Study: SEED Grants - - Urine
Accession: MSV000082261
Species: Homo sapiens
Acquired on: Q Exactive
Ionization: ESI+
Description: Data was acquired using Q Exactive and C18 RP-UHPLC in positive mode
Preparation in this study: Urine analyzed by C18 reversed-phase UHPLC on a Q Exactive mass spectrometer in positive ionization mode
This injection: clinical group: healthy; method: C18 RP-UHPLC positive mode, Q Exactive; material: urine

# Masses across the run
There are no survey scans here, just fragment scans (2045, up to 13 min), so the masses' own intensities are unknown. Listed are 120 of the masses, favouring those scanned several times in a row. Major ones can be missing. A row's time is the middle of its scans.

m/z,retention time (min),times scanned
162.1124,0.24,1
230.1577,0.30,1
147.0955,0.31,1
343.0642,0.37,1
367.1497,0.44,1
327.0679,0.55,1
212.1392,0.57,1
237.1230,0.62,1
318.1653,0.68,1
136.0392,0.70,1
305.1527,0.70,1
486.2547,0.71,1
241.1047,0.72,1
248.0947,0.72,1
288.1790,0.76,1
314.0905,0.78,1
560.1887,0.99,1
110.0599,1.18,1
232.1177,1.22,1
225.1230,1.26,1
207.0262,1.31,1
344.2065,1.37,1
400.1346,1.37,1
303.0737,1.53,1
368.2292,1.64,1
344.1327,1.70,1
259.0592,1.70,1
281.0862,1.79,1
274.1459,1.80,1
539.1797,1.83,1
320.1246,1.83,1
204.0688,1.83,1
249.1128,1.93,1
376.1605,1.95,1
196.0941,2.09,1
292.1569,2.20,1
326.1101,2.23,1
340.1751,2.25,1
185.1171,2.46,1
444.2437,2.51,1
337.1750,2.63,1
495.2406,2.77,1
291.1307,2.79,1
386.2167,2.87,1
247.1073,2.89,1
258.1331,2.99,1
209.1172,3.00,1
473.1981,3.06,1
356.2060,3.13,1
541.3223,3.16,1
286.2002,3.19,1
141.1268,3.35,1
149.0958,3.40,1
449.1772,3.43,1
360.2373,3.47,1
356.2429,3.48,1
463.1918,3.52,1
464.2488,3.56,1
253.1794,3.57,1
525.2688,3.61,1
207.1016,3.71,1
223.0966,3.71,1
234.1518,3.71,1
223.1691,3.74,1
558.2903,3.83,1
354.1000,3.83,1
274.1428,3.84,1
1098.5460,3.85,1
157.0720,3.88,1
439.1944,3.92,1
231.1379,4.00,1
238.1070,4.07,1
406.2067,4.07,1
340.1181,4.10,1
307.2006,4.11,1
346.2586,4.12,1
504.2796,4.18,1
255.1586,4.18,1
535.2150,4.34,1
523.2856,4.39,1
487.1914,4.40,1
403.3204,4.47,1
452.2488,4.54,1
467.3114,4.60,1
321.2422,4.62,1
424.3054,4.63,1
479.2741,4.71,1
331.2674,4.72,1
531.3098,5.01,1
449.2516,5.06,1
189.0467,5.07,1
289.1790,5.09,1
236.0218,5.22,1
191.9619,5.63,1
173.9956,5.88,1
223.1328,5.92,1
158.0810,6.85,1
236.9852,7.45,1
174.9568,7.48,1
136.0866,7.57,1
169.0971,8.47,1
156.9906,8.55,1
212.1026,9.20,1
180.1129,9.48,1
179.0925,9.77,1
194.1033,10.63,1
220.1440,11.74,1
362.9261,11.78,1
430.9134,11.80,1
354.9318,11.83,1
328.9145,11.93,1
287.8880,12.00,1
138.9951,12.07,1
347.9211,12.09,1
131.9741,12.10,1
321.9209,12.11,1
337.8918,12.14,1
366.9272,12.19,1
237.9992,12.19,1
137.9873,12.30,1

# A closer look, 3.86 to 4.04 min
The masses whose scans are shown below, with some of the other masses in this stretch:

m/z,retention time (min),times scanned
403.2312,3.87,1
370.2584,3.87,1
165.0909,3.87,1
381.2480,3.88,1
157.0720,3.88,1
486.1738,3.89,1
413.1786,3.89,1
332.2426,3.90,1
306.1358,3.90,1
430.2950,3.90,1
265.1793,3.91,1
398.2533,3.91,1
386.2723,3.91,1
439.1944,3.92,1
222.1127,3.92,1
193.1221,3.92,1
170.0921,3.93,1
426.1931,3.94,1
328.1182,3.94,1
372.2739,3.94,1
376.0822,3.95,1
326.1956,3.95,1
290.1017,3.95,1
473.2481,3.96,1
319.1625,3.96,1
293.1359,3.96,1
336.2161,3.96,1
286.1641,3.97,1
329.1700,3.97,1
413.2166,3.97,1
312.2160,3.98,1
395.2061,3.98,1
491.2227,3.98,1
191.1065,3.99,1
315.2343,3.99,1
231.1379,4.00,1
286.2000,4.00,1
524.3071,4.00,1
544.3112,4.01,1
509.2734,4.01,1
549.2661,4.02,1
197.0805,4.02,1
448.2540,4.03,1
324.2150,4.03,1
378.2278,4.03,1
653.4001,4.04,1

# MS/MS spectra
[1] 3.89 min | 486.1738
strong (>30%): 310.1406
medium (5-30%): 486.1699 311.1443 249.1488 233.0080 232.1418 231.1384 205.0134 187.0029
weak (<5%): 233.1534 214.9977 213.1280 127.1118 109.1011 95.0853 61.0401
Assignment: No confident formula. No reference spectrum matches.

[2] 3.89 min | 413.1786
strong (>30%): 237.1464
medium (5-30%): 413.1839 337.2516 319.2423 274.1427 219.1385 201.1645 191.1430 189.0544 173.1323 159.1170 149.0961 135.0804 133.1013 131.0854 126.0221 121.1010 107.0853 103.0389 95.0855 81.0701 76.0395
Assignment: Ion C18H30NaO9+, likely [M+Na]+ of C18H30O9; structure open. This ion alone may not settle the call.
Peak assignments:
- m/z 81.0701 C6H9+
- m/z 95.0855 C7H11+
- m/z 103.0389 C4H7O3+
- m/z 107.0853 C8H11+
- m/z 121.1010 C9H13+
- m/z 131.0854 C10H11+
- m/z 133.1013 C10H13+
- m/z 135.0804 C9H11O+
- m/z 149.0961 C10H13O+
- m/z 159.1170 C12H15+
- m/z 173.1323 C13H17+
- m/z 189.0544 C11H9O3+
- m/z 191.1430 C13H19O+
- m/z 201.1645 C15H21+
- m/z 219.1385 C14H19O2+
- m/z 237.1464 C12H22NaO3+

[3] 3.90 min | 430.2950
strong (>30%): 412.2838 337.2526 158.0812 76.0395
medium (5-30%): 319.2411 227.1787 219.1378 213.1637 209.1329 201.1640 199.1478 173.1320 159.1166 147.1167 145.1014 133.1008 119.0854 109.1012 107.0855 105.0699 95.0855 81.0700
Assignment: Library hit: glycocholic acid; C26H43NO6; [M+H-2H2O]+; CC(CCC(=O)NCC(=O)O)C1CCC2C3C(O)CC4CC(O)CCC4(C)C3CC(O)C12C.
Peak assignments:
- m/z 76.0395 C2H6NO2+
- m/z 81.0700 C6H9+
- m/z 95.0855 C7H11+
- m/z 105.0699 C8H9+
- m/z 107.0855 C8H11+
- m/z 109.1012 C8H13+
- m/z 119.0854 C9H11+
- m/z 133.1008 C10H13+
- m/z 145.1014 C11H13+
- m/z 147.1167 C11H15+
- m/z 158.0812 C7H12NO3+ from *C(C)CCC(=O)NCC(=O)O
- m/z 159.1166 C12H15+
- m/z 173.1320 C13H17+
- m/z 199.1478 C15H19+
- m/z 201.1640 C15H21+
- m/z 209.1329 C16H17+
- m/z 213.1637 C16H21+
- m/z 227.1787 C17H23+
- m/z 319.2411 C24H31+
- m/z 337.2526 C24H33O+
- m/z 412.2838 C26H38NO3+

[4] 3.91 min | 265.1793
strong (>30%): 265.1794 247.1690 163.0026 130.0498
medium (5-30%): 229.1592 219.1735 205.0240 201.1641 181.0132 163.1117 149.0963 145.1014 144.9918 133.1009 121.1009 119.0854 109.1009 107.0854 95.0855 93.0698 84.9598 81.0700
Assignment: Ion formula C16H25O3+; adduct and structure open.
Peak assignments:
- m/z 81.0700 C6H9+
- m/z 93.0698 C7H9+
- m/z 95.0855 C7H11+
- m/z 107.0854 C8H11+
- m/z 109.1009 C8H13+
- m/z 119.0854 C9H11+
- m/z 121.1009 C9H13+
- m/z 133.1009 C10H13+
- m/z 145.1014 C11H13+
- m/z 149.0963 C10H13O+
- m/z 163.1117 C11H15O+
- m/z 201.1641 C15H21+
- m/z 219.1735 C15H23O+
- m/z 229.1592 C16H21O+
- m/z 247.1690 C16H23O2+
- m/z 265.1794 precursor

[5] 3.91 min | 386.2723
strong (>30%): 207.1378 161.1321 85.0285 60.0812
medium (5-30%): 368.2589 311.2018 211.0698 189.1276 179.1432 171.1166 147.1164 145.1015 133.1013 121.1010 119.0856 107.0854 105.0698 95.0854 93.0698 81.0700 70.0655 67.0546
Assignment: Candidate ion formulas, none certain: C21H40NO3S+ 0.75. If right, neutral C21H39NO3S, [M+H]+. If C21H40NO3S+: assigned ions: 207.1378 C13H19O2+, 189.1276 C13H17O+, 179.1432 C12H19O+, 171.1166 C13H15+, 161.1321 C12H17+, 147.1164 C11H15+, 145.1015 C11H13+, 133.1013 C10H13+, 121.1010 C9H13+, 119.0856 C9H11+, 107.0854 C8H11+, 105.0698 C8H9+, 95.0854 C7H11+, 93.0698 C7H9+, 85.0285 C4H5O2+, 81.0700 C6H9+, 70.0655 C4H8N+, 67.0546 C5H7+, 60.0812 C3H10N+. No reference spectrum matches.

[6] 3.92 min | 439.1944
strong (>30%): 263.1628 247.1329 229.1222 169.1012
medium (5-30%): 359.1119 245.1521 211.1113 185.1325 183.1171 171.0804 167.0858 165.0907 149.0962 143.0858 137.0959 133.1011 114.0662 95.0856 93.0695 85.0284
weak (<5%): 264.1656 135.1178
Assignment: Ion C20H32NaO9+, likely [M+Na]+ of C20H32O9; structure open. A better scan would help confirm this.
Peak assignments:
- m/z 85.0284 C4H5O2+
- m/z 93.0695 C7H9+
- m/z 95.0856 C7H11+
- m/z 133.1011 C10H13+
- m/z 137.0959 C9H13O+
- m/z 143.0858 C11H11+
- m/z 149.0962 C10H13O+
- m/z 165.0907 C10H13O2+
- m/z 167.0858 C13H11+
- m/z 169.1012 C13H13+
- m/z 171.0804 C12H11O+
- m/z 183.1171 C14H15+
- m/z 185.1325 C14H17+
- m/z 211.1113 C15H15O+
- m/z 229.1222 C15H17O2+
- m/z 247.1329 C15H19O3+

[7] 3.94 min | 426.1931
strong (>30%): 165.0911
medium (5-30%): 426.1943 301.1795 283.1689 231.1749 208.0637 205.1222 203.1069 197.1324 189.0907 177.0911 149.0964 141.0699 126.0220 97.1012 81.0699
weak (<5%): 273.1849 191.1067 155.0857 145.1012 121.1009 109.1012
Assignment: Ion C21H32NO6S+, likely [M+H]+ of C21H31NO6S; structure open.
Peak assignments:
- m/z 81.0699 C6H9+
- m/z 97.1012 C7H13+
- m/z 109.1012 C8H13+
- m/z 121.1009 C9H13+
- m/z 126.0220 C2H8NO3S+
- m/z 141.0699 C11H9+
- m/z 145.1012 C11H13+
- m/z 149.0964 C10H13O+
- m/z 155.0857 C12H11+
- m/z 165.0911 C10H13O2+
- m/z 177.0911 C11H13O2+
- m/z 189.0907 C12H13O2+
- m/z 191.1067 C12H15O2+
- m/z 197.1324 C15H17+
- m/z 203.1069 C13H15O2+
- m/z 205.1222 C13H17O2+
- m/z 208.0637 C7H14NO4S+
- m/z 231.1749 C16H23O+
- m/z 273.1849 C18H25O2+
- m/z 283.1689 C19H23O2+
- m/z 301.1795 C19H25O3+
- m/z 426.1943 precursor

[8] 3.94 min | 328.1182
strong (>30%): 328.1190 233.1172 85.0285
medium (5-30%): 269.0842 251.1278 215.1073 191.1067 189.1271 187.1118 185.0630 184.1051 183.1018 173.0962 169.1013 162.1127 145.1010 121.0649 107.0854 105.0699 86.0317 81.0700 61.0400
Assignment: Ion C13H23NNaO5S+, likely [M+Na]+ of C13H23NO5S; structure open. Class: Carboxylic acids and derivatives. This ion alone may not settle the call.
Peak assignments:
- m/z 81.0700 C6H9+
- m/z 85.0285 C4H5O2+
- m/z 105.0699 C8H9+
- m/z 107.0854 C8H11+
- m/z 121.0649 C8H9O+
- m/z 145.1010 C11H13+
- m/z 162.1127 C7H16NO3+
- m/z 173.0962 C12H13O+
- m/z 183.1018 C10H15O3+
- m/z 185.0630 C9H13O2S+
- m/z 191.1067 C12H15O2+
- m/z 215.1073 C9H20NaO2S+
- m/z 269.0842 C13H17O4S+
- m/z 328.1190 precursor

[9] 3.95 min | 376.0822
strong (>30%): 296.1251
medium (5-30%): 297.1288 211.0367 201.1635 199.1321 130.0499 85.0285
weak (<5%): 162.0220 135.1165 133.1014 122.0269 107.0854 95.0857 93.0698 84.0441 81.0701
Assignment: Ion C16H19NNaO6S+, likely [M+Na]+ of C16H19NO6S; structure open. This ion alone may not settle the call.
Peak assignments:
- m/z 81.0701 C6H9+
- m/z 85.0285 C4H5O2+
- m/z 95.0857 C7H11+
- m/z 107.0854 C8H11+
- m/z 130.0499 C5H8NO3+
- m/z 211.0367 C11H8NaO3+
- m/z 296.1251 C16H19NNaO3+

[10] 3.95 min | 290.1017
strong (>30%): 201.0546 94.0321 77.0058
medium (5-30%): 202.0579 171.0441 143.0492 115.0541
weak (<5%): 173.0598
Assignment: Best ion formula, uncertain: C15H16NO5+. Class: Carboxylic acids and derivatives.
Peak assignments:
- m/z 115.0541 C9H7+
- m/z 143.0492 C10H7O+
- m/z 171.0441 C11H7O2+
- m/z 201.0546 C12H9O3+

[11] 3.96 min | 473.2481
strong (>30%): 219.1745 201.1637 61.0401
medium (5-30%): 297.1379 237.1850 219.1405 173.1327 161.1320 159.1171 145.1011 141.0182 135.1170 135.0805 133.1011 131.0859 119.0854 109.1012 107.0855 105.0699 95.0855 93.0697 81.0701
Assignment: Candidate ion formulas, none certain: C22H37N2O9+ 0.52. If C22H37N2O9+: assigned product ions: 237.1850 C15H25O2+, 219.1745 C15H23O+, 201.1637 C15H21+, 173.1327 C13H17+, 161.1320 C12H17+, 159.1171 C12H15+, 145.1011 C11H13+, 141.0182 C6H5O4+, 135.1170 C10H15+, 135.0805 C9H11O+, 133.1011 C10H13+, 131.0859 C10H11+, 119.0854 C9H11+, 109.1012 C8H13+, 107.0855 C8H11+, 105.0699 C8H9+, 95.0855 C7H11+, 93.0697 C7H9+, 81.0701 C6H9+. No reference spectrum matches.

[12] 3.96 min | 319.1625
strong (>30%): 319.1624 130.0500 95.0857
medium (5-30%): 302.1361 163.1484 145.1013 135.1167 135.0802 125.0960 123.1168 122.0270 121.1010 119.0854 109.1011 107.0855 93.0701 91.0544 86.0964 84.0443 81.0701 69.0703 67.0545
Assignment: Ion formula C15H24N2NaO4+; adduct and structure open. This ion alone may not settle the call.
Peak assignments:
- m/z 67.0545 C5H7+
- m/z 69.0703 C5H9+
- m/z 81.0701 C6H9+
- m/z 84.0443 C4H6NO+
- m/z 86.0964 C5H12N+
- m/z 91.0544 C7H7+
- m/z 93.0701 C7H9+
- m/z 95.0857 C7H11+
- m/z 107.0855 C8H11+
- m/z 109.1011 C8H13+
- m/z 119.0854 C9H11+
- m/z 121.1010 C9H13+
- m/z 123.1168 C9H15+
- m/z 125.0960 C8H13O+
- m/z 130.0500 C5H8NO3+
- m/z 135.0802 C9H11O+
- m/z 135.1167 C10H15+
- m/z 145.1013 C11H13+
- m/z 163.1484 C12H19+
- m/z 302.1361 C15H21NNaO4+
- m/z 319.1624 precursor

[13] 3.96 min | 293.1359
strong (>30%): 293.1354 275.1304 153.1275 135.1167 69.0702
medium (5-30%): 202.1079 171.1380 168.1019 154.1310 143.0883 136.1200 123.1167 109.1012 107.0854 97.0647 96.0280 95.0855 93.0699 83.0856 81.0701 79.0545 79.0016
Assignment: Best ion formula, uncertain: C14H22NaO5+. This ion alone may not settle the call.
Peak assignments:
- m/z 69.0702 C5H9+
- m/z 79.0545 C6H7+
- m/z 81.0701 C6H9+
- m/z 83.0856 C6H11+
- m/z 93.0699 C7H9+
- m/z 95.0855 C7H11+
- m/z 97.0647 C6H9O+
- m/z 107.0854 C8H11+
- m/z 109.1012 C8H13+
- m/z 123.1167 C9H15+
- m/z 135.1167 C10H15+
- m/z 153.1275 C10H17O+
- m/z 171.1380 C10H19O2+
- m/z 293.1354 precursor

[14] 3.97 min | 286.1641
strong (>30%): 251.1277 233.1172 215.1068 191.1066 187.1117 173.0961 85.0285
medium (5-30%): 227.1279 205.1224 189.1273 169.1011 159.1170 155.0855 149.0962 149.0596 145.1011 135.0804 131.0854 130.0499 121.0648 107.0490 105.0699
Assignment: acylcarnitine; CAR 7:2;O; C14H23NO5; [M+H]+. Only the carbons, unsaturation and extra oxygens of the chain are known.
Peak assignments:
- m/z 85.0285 C4H5O2+
- m/z 105.0699 C8H9+
- m/z 107.0490 C7H7O+
- m/z 121.0648 C8H9O+
- m/z 130.0499 C5H8NO3+
- m/z 131.0854 C10H11+
- m/z 135.0804 C9H11O+
- m/z 145.1011 C11H13+
- m/z 149.0596 C9H9O2+
- m/z 149.0962 C10H13O+
- m/z 155.0855 C12H11+
- m/z 159.1170 C12H15+
- m/z 169.1011 C13H13+
- m/z 173.0961 C12H13O+
- m/z 187.1117 C13H15O+
- m/z 189.1273 C13H17O+
- m/z 191.1066 C12H15O2+
- m/z 205.1224 C13H17O2+
- m/z 215.1068 C14H15O2+
- m/z 227.1279 C12H19O4+
- m/z 233.1172 C14H17O3+
- m/z 251.1277 C14H19O4+

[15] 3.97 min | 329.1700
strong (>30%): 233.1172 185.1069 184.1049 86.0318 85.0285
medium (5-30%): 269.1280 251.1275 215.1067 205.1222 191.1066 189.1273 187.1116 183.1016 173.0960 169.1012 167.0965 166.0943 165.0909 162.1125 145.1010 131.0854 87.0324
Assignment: Small ions: 169.1012 C13H13+, 162.1125 C7H16NO3+, 145.1010 C11H13+, 131.0854 C10H11+, 85.0285 C4H5O2+. No confident formula. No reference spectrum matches.

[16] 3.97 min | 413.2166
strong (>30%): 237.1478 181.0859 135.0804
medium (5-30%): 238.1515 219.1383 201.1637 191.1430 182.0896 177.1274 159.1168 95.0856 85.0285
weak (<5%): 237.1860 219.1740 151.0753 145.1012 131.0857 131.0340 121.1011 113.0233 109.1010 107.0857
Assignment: Ion C21H33O8+, likely [M+H]+ of C21H32O8; structure open. A better scan would help confirm this.
Peak assignments:
- m/z 85.0285 C4H5O2+
- m/z 95.0856 C7H11+
- m/z 135.0804 C9H11O+
- m/z 151.0753 C9H11O2+
- m/z 159.1168 C12H15+
- m/z 177.1274 C12H17O+
- m/z 181.0859 C10H13O3+
- m/z 191.1430 C13H19O+
- m/z 201.1637 C15H21+
- m/z 219.1383 C14H19O2+
- m/z 219.1740 C15H23O+
- m/z 237.1478 C14H21O3+

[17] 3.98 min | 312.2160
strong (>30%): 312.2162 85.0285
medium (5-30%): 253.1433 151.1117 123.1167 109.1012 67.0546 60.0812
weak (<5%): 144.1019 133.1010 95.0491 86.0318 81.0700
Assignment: Lipid: CAR 10:2 (C17H29NO4, [M+H]+).
Peak assignments:
- m/z 60.0812 C3H10N+
- m/z 67.0546 C5H7+
- m/z 85.0285 C4H5O2+
- m/z 109.1012 C8H13+
- m/z 123.1167 C9H15+
- m/z 151.1117 C10H15O+
- m/z 253.1433 C14H21O4+
- m/z 312.2162 precursor

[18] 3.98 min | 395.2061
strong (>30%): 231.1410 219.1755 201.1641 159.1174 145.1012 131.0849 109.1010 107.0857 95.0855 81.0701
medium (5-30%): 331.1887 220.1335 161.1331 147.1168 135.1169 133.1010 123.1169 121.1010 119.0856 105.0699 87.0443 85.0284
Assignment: Best ion formula, uncertain: C21H31O7+.
Peak assignments:
- m/z 81.0701 C6H9+
- m/z 85.0284 C4H5O2+
- m/z 87.0443 C4H7O2+
- m/z 95.0855 C7H11+
- m/z 105.0699 C8H9+
- m/z 107.0857 C8H11+
- m/z 109.1010 C8H13+
- m/z 119.0856 C9H11+
- m/z 121.1010 C9H13+
- m/z 123.1169 C9H15+
- m/z 131.0849 C10H11+
- m/z 133.1010 C10H13+
- m/z 135.1169 C10H15+
- m/z 145.1012 C11H13+
- m/z 147.1168 C11H15+
- m/z 159.1174 C12H15+
- m/z 161.1331 C12H17+
- m/z 201.1641 C15H21+

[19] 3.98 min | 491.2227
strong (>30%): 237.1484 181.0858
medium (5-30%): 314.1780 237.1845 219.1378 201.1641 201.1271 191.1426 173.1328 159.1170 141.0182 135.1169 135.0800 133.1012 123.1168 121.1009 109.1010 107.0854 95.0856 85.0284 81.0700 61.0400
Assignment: Candidate ion formulas, none certain: C21H35N2O11+ 0.74. If C21H35N2O11+: fragment formulas: 237.1845 C15H25O2+, 237.1484 C14H21O3+, 219.1378 C14H19O2+, 201.1641 C15H21+, 201.1271 C14H17O+, 191.1426 C13H19O+, 181.0858 C10H13O3+, 173.1328 C13H17+, 159.1170 C12H15+, 141.0182 C6H5O4+, 135.1169 C10H15+, 135.0800 C9H11O+, 133.1012 C10H13+, 123.1168 C9H15+, 121.1009 C9H13+, 109.1010 C8H13+, 107.0854 C8H11+, 95.0856 C7H11+, 85.0284 C4H5O2+, 81.0700 C6H9+. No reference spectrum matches.

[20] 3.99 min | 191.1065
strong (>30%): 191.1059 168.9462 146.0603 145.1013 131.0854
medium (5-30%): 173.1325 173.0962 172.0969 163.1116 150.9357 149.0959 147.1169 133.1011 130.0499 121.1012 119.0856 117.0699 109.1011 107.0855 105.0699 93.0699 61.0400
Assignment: Ion formula C12H15O2+; adduct and structure open.
Peak assignments:
- m/z 93.0699 C7H9+
- m/z 105.0699 C8H9+
- m/z 107.0855 C8H11+
- m/z 109.1011 C8H13+
- m/z 117.0699 C9H9+
- m/z 119.0856 C9H11+
- m/z 121.1012 C9H13+
- m/z 131.0854 C10H11+
- m/z 133.1011 C10H13+
- m/z 145.1013 C11H13+
- m/z 147.1169 C11H15+
- m/z 149.0959 C10H13O+
- m/z 163.1116 C11H15O+
- m/z 173.0962 C12H13O+
- m/z 191.1059 precursor

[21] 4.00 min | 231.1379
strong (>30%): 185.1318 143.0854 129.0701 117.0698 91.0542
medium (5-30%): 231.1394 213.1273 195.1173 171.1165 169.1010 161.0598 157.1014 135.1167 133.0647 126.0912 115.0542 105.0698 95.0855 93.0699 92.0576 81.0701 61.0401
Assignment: Ion formula C15H19O2+; adduct and structure open.
Peak assignments:
- m/z 81.0701 C6H9+
- m/z 91.0542 C7H7+
- m/z 93.0699 C7H9+
- m/z 95.0855 C7H11+
- m/z 105.0698 C8H9+
- m/z 115.0542 C9H7+
- m/z 117.0698 C9H9+
- m/z 129.0701 C10H9+
- m/z 133.0647 C9H9O+
- m/z 135.1167 C10H15+
- m/z 143.0854 C11H11+
- m/z 157.1014 C12H13+
- m/z 161.0598 C10H9O2+
- m/z 169.1010 C13H13+
- m/z 171.1165 C13H15+
- m/z 185.1318 C14H17+
- m/z 195.1173 C15H15+
- m/z 213.1273 C15H17O+
- m/z 231.1394 precursor

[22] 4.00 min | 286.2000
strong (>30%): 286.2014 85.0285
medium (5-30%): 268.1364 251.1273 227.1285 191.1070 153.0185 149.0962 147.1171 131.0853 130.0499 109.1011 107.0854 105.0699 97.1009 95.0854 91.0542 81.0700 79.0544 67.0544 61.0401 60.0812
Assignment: Lipid: CAR 8:1 (C15H27NO4, [M+H]+). The chain is known only by its carbons and double bonds.
Peak assignments:
- m/z 60.0812 C3H10N+
- m/z 67.0544 C5H7+
- m/z 79.0544 C6H7+
- m/z 81.0700 C6H9+
- m/z 85.0285 C4H5O2+
- m/z 91.0542 C7H7+
- m/z 95.0854 C7H11+
- m/z 97.1009 C7H13+
- m/z 105.0699 C8H9+
- m/z 107.0854 C8H11+
- m/z 109.1011 C8H13+
- m/z 130.0499 C5H8NO3+
- m/z 131.0853 C10H11+
- m/z 147.1171 C11H15+
- m/z 149.0962 C10H13O+
- m/z 191.1070 C12H15O2+
- m/z 227.1285 C12H19O4+
- m/z 286.2014 precursor

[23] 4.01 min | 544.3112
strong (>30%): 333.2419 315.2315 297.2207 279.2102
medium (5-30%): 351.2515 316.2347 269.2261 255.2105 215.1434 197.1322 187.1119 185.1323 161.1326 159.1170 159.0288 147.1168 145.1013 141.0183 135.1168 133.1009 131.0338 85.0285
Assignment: Ion C27H46NO10+, likely [M+NH4]+ of C27H42O10; structure open. Class: Steroids and steroid derivatives.
Peak assignments:
- m/z 85.0285 C4H5O2+
- m/z 131.0338 C5H7O4+
- m/z 133.1009 C10H13+
- m/z 135.1168 C10H15+
- m/z 141.0183 C6H5O4+
- m/z 145.1013 C11H13+
- m/z 147.1168 C11H15+
- m/z 159.0288 C6H7O5+
- m/z 159.1170 C12H15+
- m/z 161.1326 C12H17+
- m/z 185.1323 C14H17+
- m/z 187.1119 C13H15O+
- m/z 197.1322 C15H17+
- m/z 215.1434 C15H19O+
- m/z 255.2105 C19H27+
- m/z 269.2261 C20H29+
- m/z 279.2102 C21H27+
- m/z 297.2207 C21H29O+
- m/z 315.2315 C21H31O2+
- m/z 333.2419 C21H33O3+
- m/z 351.2515 C21H35O4+

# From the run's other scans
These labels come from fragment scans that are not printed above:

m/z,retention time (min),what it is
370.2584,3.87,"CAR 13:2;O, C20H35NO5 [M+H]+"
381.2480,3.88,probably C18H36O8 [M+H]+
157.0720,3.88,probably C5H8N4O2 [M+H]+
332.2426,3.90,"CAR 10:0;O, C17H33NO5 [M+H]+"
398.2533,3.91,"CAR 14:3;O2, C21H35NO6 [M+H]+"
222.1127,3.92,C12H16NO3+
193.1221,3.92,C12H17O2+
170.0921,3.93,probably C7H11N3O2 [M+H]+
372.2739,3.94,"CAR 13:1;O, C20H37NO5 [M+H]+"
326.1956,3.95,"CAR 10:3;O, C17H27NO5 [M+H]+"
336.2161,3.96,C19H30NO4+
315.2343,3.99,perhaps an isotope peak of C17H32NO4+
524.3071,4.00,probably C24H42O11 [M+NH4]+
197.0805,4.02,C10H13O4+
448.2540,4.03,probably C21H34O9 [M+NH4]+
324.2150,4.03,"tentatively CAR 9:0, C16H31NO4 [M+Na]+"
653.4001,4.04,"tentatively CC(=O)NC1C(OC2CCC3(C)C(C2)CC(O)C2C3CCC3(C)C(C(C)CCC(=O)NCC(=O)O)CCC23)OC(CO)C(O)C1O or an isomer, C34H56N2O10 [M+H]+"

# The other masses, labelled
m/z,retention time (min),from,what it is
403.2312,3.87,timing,probably [M+Na]+ of the molecule that gives 381.2480 (C18H36O8)
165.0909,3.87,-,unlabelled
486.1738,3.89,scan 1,unlabelled
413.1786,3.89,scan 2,probably C18H30O9 [M+Na]+
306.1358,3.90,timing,probably [M+H]+ of the molecule that gives 328.1182 (C13H23NO5S)
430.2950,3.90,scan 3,"putatively glycocholic acid, C26H43NO6 [M+H-2H2O]+"
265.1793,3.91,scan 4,C16H25O3+
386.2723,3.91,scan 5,unlabelled
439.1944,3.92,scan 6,probably C20H32O9 [M+Na]+
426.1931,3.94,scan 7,probably C21H31NO6S [M+H]+
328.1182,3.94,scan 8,probably C13H23NO5S [M+Na]+
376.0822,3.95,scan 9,probably C16H19NO6S [M+Na]+
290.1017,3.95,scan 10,tentatively C15H16NO5+
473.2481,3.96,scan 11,unlabelled
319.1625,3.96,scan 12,probably C15H24N2NaO4+
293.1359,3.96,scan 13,tentatively C14H22NaO5+
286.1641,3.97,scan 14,"CAR 7:2;O, C14H23NO5 [M+H]+"
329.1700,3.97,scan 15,unlabelled
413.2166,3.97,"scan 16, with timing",probably [M+H-H2O]+ of the molecule that gives 448.2540 (C21H34O9)
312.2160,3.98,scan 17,"CAR 10:2, C17H29NO4 [M+H]+"
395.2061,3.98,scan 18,tentatively C21H31O7+
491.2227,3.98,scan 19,unlabelled
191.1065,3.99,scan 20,C12H15O2+
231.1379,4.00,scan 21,C15H19O2+
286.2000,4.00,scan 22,"CAR 8:1, C15H27NO4 [M+H]+"
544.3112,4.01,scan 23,probably C27H42O10 [M+NH4]+
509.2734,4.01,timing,probably [M+H-H2O]+ of the molecule that gives 544.3112 (C27H42O10)
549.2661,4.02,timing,probably [M+Na]+ of the molecule that gives 544.3112 (C27H42O10)
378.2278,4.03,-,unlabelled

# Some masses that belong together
- At 3.88 min, 2 masses probably come from one molecule, C18H36O8: 381.2480 [M+H]+ and 403.2312 [M+Na]+.
- At 3.94 min, 2 masses probably come from one molecule, C13H23NO5S: 328.1182 [M+Na]+ and 306.1358 [M+H]+.
- At 4.01 min, 3 masses probably come from one molecule, C27H42O10: 544.3112 [M+NH4]+, 549.2661 [M+Na]+ and 509.2734 [M+H-H2O]+.
- At 4.03 min, 2 masses probably come from one molecule, C21H34O9: 448.2540 [M+NH4]+ and 413.2166 [M+H-H2O]+.